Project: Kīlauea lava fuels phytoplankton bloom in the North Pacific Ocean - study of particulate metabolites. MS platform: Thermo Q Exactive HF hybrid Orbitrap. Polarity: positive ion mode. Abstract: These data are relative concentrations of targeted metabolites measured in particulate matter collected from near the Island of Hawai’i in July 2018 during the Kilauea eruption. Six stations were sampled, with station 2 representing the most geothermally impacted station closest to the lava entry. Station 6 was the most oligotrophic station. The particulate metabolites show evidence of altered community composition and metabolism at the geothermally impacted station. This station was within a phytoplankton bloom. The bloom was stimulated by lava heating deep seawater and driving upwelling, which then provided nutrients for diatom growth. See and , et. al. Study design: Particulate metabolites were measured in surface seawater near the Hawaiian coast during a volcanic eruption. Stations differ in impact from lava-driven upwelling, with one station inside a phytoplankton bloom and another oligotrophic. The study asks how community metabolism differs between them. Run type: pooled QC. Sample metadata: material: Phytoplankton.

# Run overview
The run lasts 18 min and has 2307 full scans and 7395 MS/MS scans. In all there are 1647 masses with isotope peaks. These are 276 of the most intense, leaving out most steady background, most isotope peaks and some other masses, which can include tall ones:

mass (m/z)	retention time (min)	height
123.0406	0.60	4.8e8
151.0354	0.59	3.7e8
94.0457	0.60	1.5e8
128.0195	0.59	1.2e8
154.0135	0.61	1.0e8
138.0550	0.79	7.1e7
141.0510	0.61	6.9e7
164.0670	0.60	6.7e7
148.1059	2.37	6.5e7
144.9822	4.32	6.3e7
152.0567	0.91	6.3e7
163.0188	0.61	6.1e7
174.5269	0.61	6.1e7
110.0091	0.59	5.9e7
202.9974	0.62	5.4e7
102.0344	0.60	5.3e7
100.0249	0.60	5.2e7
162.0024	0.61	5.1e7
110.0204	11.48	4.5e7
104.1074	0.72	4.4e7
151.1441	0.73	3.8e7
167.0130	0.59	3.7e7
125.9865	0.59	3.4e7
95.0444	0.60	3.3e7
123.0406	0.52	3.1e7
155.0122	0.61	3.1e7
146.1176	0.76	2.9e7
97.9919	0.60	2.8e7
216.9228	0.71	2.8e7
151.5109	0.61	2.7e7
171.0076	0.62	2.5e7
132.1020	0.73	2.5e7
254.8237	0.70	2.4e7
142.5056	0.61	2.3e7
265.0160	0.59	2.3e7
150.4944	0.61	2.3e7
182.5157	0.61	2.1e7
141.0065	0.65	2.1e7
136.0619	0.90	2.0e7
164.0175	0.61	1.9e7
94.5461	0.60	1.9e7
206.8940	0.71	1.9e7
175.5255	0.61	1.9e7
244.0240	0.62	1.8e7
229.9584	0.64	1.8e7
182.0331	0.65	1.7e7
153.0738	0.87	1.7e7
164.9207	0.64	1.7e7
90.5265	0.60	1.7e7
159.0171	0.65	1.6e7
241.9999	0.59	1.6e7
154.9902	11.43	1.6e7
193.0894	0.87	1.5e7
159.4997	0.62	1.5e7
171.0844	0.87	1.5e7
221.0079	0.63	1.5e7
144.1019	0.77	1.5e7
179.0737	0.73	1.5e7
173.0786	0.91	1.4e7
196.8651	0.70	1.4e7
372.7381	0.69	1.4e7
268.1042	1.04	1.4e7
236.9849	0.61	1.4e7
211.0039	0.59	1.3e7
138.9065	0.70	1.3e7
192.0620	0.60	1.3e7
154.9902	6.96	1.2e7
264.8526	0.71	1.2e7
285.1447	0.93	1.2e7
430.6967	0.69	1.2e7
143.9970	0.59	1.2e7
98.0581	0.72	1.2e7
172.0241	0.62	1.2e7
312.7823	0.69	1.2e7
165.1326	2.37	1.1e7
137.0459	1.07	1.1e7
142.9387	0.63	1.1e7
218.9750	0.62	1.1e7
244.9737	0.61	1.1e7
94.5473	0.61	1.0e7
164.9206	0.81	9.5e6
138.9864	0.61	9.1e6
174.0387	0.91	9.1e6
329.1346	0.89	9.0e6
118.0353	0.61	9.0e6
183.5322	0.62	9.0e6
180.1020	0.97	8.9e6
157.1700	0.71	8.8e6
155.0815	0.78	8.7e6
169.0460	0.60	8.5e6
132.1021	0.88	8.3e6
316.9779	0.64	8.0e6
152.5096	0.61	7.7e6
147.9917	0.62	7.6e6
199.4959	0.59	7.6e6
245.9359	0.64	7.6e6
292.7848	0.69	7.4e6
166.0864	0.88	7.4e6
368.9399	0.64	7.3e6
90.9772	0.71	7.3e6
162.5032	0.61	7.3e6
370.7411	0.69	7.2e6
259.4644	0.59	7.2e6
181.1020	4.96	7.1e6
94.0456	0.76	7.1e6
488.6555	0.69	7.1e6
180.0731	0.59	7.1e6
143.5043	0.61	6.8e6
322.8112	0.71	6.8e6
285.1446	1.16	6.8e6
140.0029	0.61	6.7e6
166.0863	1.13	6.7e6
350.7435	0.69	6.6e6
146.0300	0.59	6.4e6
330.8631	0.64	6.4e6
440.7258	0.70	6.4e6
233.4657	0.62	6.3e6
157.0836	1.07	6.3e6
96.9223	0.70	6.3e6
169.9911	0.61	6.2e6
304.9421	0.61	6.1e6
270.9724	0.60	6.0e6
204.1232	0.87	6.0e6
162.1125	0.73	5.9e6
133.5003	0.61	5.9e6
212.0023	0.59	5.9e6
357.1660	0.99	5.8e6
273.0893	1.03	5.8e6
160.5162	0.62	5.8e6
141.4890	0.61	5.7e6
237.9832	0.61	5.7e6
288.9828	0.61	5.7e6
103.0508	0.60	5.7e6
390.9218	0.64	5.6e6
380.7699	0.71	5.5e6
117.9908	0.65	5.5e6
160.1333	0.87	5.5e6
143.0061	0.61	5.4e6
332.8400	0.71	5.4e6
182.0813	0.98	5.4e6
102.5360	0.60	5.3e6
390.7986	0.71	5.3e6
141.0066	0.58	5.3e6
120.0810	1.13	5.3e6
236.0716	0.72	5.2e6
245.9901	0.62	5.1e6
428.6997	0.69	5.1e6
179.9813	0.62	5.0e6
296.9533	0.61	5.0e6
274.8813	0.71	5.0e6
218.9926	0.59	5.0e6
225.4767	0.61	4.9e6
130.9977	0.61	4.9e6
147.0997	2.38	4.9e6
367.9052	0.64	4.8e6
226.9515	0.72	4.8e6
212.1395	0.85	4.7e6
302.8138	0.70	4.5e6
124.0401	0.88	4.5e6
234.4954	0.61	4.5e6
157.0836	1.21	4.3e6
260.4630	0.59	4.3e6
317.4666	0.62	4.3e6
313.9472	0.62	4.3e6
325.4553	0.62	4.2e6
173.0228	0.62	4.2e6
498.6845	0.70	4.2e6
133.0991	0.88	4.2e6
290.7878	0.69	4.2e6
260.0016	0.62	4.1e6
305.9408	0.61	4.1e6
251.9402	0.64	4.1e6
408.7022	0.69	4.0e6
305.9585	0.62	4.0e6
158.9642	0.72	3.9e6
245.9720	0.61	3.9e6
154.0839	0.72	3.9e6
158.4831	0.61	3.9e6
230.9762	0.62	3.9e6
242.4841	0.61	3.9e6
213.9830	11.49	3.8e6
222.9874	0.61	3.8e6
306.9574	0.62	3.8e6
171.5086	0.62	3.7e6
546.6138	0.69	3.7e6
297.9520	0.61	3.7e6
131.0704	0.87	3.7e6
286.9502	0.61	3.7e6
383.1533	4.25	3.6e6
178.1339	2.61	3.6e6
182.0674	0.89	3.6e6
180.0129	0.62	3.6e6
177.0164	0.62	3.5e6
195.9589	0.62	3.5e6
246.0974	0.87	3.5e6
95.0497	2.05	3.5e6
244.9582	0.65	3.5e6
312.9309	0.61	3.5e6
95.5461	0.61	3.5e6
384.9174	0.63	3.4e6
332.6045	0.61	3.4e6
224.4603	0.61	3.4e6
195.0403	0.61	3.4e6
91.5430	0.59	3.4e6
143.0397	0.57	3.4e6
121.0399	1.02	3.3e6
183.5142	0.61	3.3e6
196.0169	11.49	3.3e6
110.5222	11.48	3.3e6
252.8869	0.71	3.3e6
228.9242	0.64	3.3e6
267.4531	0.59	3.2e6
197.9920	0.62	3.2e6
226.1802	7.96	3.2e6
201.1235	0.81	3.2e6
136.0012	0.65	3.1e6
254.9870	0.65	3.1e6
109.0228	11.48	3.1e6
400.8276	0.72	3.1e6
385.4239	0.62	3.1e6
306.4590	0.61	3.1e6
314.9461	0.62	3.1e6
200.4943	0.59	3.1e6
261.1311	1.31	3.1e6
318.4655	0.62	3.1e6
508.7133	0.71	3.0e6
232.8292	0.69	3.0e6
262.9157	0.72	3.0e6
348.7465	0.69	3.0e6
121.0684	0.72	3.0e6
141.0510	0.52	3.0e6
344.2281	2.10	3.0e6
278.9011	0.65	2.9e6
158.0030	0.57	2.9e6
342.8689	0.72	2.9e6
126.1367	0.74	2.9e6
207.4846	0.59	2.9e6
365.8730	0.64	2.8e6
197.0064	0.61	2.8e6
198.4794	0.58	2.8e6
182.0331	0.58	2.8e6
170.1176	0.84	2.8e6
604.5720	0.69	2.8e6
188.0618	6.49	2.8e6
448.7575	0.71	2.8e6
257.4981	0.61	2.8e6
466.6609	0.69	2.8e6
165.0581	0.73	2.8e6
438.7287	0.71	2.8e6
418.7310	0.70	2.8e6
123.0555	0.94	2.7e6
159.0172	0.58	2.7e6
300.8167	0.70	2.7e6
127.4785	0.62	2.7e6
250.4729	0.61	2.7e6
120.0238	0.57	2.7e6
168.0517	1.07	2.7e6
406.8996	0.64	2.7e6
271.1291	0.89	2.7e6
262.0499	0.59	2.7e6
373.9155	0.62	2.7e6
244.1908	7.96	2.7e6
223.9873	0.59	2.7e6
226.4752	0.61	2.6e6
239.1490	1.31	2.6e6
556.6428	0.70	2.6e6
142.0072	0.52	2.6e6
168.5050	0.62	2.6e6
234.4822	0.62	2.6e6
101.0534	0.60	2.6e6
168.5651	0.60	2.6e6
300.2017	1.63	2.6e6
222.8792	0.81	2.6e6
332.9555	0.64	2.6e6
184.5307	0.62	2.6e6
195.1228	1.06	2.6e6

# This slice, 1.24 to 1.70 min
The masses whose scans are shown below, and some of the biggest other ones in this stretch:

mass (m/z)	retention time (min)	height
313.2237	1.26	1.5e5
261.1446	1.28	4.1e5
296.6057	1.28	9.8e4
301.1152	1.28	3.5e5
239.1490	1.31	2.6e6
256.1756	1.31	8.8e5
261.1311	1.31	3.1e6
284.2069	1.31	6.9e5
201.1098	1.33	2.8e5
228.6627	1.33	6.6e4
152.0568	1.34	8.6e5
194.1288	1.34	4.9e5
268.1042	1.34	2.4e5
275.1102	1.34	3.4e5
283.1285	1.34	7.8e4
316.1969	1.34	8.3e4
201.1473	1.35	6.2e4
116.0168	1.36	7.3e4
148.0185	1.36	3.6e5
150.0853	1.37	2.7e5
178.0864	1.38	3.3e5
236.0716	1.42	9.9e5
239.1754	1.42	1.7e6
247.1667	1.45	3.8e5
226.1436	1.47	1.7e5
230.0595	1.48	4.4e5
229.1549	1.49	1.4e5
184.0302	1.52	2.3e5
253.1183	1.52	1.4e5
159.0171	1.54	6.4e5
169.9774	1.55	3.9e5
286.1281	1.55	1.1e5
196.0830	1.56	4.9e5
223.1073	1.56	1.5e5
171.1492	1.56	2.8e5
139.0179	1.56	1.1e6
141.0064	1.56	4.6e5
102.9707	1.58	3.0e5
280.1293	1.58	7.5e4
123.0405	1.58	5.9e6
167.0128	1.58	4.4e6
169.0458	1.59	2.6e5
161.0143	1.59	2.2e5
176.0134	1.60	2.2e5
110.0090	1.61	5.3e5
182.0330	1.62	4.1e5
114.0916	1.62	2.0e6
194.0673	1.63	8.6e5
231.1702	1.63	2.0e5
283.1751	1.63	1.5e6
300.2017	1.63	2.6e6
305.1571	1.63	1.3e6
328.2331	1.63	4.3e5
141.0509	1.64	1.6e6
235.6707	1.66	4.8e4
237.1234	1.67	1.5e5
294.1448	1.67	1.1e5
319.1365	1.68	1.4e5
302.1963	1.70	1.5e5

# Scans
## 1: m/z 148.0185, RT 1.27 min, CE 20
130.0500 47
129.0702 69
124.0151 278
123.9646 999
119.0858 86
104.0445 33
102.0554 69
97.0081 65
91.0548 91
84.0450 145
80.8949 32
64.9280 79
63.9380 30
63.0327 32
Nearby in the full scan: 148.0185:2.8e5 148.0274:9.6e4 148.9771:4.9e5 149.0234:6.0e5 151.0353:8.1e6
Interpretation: Reads as inorganic or metal-containing ion. The spectrum may be mixed.

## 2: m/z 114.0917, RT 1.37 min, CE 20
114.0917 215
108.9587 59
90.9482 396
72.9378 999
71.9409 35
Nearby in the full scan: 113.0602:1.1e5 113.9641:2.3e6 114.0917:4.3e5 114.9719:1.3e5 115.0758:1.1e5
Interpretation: Tentative composition C6H12NO+. Much of the strong signal is not assigned to this ion. The spectrum may be mixed.

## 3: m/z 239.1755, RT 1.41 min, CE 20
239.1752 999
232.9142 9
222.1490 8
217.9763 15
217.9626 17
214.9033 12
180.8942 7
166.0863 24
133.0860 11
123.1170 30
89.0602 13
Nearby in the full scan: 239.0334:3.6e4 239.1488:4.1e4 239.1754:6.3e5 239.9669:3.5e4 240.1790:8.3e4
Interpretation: Tentative composition C13H23N2O2+.
Structure candidates for C13H22N2O2 [M+H]+, most likely first:
  11% 1-(2,2,6,6-tetramethylpiperidin-4-yl)pyrrolidine-2,5-dione, CC1(C)CC(N2C(=O)CCC2=O)CC(C)(C)N1
  89% other
Peaks:
  123.1170 C9H15+
  166.0863 C9H12NO2+
  222.1490 C13H20NO2+
  239.1752 C13H23N2O2+ precursor

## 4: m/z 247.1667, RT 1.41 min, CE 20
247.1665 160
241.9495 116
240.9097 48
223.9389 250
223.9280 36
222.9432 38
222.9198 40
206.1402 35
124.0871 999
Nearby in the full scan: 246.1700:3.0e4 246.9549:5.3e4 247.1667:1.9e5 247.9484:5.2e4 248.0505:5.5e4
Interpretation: Tentative composition C12H19N6+. A better scan would help confirm this.
Peaks:
  124.0871 C6H10N3+
  247.1665 C12H19N6+ precursor

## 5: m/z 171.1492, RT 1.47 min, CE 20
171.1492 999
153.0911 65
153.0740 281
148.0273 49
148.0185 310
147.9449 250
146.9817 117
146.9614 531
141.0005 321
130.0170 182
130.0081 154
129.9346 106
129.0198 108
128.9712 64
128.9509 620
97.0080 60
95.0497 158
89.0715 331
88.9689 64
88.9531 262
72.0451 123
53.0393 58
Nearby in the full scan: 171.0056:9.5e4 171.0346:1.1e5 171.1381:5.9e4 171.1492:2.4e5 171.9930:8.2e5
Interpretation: Tentative composition C9H19N2O+. Much of the strong signal is not assigned to this ion. The spectrum may be mixed.

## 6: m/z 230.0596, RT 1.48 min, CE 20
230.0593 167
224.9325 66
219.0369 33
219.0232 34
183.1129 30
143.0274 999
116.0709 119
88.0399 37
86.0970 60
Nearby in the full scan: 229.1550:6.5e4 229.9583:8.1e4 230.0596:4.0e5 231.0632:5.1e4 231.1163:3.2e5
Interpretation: The ion is C8H12N3O3S+.
Peaks:
  86.0970 C5H12N+
  116.0709 C5H10NO2+
  143.0274 C5H7N2OS+
  230.0593 C8H12N3O3S+ precursor

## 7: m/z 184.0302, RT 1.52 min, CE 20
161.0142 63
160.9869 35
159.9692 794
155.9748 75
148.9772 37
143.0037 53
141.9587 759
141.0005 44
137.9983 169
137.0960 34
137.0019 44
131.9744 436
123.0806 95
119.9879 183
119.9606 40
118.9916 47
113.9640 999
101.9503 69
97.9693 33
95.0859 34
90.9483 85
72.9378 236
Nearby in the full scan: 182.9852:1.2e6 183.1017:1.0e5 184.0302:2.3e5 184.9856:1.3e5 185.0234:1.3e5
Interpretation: Reads as inorganic or metal-containing ion. The spectrum may be mixed.

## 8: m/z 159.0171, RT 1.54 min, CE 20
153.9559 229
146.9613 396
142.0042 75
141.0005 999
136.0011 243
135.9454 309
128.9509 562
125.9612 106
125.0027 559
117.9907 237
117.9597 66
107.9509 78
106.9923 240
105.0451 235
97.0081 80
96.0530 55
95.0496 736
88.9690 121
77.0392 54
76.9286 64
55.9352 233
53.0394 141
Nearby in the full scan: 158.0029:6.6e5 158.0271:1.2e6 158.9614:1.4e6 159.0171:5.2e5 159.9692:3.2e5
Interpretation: Unassigned. The spectrum may be mixed.

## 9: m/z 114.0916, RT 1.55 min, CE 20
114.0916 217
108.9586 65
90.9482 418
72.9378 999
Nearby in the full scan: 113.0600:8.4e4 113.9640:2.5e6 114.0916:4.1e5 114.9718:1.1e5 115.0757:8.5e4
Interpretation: Tentative composition C6H12NO+. Much of the strong signal is not assigned to this ion. The spectrum may be mixed.

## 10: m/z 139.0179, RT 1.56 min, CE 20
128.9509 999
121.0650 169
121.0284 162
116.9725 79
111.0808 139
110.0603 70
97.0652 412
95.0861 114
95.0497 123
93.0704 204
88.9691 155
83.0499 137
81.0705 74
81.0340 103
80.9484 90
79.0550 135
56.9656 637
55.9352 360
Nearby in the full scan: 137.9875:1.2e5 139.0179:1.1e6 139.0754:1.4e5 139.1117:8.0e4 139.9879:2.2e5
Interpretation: No annotation.

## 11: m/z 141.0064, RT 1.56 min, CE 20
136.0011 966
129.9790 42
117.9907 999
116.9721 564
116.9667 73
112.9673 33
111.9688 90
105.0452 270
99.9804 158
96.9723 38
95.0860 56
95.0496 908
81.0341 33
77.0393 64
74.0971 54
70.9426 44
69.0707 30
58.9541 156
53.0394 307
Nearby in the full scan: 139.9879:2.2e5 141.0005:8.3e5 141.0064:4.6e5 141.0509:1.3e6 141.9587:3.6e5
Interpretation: Not annotated. The spectrum may be mixed.

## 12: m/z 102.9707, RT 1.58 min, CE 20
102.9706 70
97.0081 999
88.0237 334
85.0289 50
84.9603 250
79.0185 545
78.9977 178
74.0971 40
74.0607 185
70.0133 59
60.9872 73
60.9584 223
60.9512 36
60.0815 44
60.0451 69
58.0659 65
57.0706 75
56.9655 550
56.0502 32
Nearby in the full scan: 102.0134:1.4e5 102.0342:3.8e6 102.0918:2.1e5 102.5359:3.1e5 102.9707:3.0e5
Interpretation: Losses from the precursor: CH2O2 to 56.9655. The spectrum may be mixed.

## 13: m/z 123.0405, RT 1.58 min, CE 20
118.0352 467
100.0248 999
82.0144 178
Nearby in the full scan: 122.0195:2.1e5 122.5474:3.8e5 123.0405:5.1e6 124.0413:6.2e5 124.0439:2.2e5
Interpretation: Likely magnesium adduct ion: MgC4H7N2O+.

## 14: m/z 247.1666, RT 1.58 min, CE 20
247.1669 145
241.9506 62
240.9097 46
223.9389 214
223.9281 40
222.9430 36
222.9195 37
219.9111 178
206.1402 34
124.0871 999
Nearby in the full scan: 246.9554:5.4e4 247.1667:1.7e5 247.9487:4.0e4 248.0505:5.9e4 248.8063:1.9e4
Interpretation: Tentative composition C12H19N6+. A better scan would help confirm this.
Peaks:
  124.0871 C6H10N3+
  247.1669 C12H19N6+ precursor

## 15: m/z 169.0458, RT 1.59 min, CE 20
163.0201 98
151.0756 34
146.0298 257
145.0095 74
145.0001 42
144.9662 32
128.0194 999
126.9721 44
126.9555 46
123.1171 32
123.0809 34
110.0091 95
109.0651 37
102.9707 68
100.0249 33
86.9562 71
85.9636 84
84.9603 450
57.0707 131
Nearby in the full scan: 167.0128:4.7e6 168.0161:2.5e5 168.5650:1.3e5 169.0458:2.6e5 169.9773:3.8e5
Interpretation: Likely magnesium adduct ion: MgC5H9N2O3+. The spectrum may be mixed.

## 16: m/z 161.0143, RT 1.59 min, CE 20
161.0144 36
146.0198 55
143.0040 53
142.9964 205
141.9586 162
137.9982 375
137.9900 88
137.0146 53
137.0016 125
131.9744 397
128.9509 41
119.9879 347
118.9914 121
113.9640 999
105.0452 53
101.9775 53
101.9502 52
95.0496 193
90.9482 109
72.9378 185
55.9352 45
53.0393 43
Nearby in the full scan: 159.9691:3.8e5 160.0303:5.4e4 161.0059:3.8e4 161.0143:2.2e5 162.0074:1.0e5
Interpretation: Likely chromium adduct ion: CrC3H11NO3+.

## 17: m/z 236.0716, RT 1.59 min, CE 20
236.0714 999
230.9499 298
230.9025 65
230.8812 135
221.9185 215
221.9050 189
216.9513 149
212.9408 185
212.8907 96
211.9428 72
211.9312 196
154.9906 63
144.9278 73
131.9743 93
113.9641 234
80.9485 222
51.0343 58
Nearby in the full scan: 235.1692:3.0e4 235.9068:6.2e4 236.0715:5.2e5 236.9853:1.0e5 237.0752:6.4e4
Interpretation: Tentative composition C10H15NNaO2S+. Another ion of the same compound would help confirm this.

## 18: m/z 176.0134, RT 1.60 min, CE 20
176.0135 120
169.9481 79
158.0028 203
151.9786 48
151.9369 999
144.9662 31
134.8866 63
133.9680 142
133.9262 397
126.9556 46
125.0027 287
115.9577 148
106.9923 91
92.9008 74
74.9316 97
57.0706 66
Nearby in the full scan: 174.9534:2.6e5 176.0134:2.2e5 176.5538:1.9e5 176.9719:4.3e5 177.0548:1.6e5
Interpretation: Reads as inorganic or metal-containing ion. The spectrum may be mixed.

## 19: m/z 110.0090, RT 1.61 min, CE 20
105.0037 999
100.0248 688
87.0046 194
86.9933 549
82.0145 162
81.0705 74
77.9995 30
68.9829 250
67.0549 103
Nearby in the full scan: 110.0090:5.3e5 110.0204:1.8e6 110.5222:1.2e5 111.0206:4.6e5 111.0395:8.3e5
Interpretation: Likely magnesium adduct ion: MgC3H4NO2+. The spectrum may be mixed.

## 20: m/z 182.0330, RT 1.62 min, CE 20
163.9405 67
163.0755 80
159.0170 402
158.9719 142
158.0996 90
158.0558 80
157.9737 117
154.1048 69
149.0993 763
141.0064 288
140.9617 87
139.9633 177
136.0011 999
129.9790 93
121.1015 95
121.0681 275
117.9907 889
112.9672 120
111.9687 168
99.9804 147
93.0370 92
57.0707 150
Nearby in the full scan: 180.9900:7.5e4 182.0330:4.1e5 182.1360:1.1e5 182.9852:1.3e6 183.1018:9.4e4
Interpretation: Unknown.

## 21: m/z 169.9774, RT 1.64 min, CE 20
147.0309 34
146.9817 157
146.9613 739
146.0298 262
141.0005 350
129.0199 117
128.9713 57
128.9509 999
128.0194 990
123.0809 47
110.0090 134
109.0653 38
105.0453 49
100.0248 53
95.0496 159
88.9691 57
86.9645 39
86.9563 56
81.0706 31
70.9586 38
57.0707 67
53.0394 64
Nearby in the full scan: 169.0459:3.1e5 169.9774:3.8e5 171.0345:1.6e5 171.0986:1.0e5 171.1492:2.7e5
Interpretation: Likely iron adduct ion: FeC4H6N2O2+.

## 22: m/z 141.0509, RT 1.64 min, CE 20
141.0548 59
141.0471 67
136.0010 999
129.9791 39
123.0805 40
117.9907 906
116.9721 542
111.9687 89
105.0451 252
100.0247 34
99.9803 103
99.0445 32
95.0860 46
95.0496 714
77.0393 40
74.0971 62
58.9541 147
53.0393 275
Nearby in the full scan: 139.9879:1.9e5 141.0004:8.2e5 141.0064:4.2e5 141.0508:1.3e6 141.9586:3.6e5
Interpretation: Unknown. The spectrum may be mixed.

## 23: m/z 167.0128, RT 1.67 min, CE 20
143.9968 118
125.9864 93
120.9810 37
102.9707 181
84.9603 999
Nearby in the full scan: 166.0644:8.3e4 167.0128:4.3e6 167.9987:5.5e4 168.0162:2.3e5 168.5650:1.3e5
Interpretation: Reads as inorganic or metal-containing ion.

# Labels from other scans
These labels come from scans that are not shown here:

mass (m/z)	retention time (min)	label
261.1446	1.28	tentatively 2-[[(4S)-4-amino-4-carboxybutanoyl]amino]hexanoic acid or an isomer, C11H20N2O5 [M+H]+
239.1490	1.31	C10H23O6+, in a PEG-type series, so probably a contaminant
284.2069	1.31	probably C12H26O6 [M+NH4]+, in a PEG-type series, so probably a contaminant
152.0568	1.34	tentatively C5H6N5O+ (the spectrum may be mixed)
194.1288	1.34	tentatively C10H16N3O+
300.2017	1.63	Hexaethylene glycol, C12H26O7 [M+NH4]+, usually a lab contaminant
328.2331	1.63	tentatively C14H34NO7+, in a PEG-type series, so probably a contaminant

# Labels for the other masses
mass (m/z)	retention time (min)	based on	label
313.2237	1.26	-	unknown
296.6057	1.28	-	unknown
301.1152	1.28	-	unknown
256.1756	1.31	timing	probably [M+NH4]+ of the molecule that gives 239.1490 (C10H22O6), in a PEG-type series, so probably a contaminant
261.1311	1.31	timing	probably [M+Na]+ of the molecule that gives 239.1490 (C10H22O6), in a PEG-type series, so probably a contaminant
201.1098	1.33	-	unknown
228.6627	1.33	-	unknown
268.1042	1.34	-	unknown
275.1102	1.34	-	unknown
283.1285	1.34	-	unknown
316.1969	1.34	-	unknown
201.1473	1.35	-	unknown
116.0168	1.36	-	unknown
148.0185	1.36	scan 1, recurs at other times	probably an inorganic or metal-containing ion (perhaps background, or a peak's tail)
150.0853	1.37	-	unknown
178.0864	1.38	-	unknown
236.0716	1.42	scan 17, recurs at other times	tentatively C10H15NNaO2S+ (perhaps background, or a peak's tail)
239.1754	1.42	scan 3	tentatively C13H23N2O2+
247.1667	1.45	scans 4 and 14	tentatively C12H19N6+
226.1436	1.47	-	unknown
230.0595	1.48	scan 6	C8H12N3O3S+
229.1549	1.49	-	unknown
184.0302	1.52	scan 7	probably an inorganic or metal-containing ion
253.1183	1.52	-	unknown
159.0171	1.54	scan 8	unknown
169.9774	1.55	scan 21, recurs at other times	probably an iron adduct ion (perhaps background, or a peak's tail)
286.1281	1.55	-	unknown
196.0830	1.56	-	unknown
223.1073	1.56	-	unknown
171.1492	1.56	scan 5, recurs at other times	tentatively C9H19N2O+ (the spectrum may be mixed) (perhaps background, or a peak's tail)
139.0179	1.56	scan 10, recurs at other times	unknown (perhaps background, or a peak's tail)
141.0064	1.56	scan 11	unknown
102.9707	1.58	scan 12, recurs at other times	unknown (perhaps background, or a peak's tail)
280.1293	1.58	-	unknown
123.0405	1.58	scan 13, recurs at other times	probably a magnesium adduct ion (perhaps background, or a peak's tail)
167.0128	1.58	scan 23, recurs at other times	probably an inorganic or metal-containing ion (perhaps background, or a peak's tail)
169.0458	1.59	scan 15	probably a magnesium adduct ion
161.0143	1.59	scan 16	probably a chromium adduct ion
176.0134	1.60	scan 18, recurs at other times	probably an inorganic or metal-containing ion (perhaps background, or a peak's tail)
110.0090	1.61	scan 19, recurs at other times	probably a magnesium adduct ion (perhaps background, or a peak's tail)
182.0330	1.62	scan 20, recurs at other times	unknown (perhaps background, or a peak's tail)
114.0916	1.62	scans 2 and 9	tentatively C6H12NO+ (the spectrum may be mixed)
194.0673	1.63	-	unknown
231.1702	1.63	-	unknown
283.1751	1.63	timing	probably [M+H]+ of the molecule that gives 300.2017 (Hexaethylene glycol), usually a lab contaminant
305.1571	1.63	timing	probably [M+Na]+ of the molecule that gives 300.2017 (Hexaethylene glycol), usually a lab contaminant
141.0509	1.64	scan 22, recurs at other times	unknown (perhaps background, or a peak's tail)
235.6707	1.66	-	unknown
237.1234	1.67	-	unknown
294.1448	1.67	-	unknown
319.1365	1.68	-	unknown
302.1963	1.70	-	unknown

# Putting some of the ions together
- At 1.31 min, 3 masses probably come from one molecule, C10H22O6, in a PEG-type series, so probably a contaminant: 239.1490 [M+H]+, 261.1311 [M+Na]+ and 256.1756 [M+NH4]+.
- At 1.63 min, 3 masses probably come from one molecule, Hexaethylene glycol (C12H26O7), usually a lab contaminant: 300.2017 [M+NH4]+, 283.1751 [M+H]+ and 305.1571 [M+Na]+.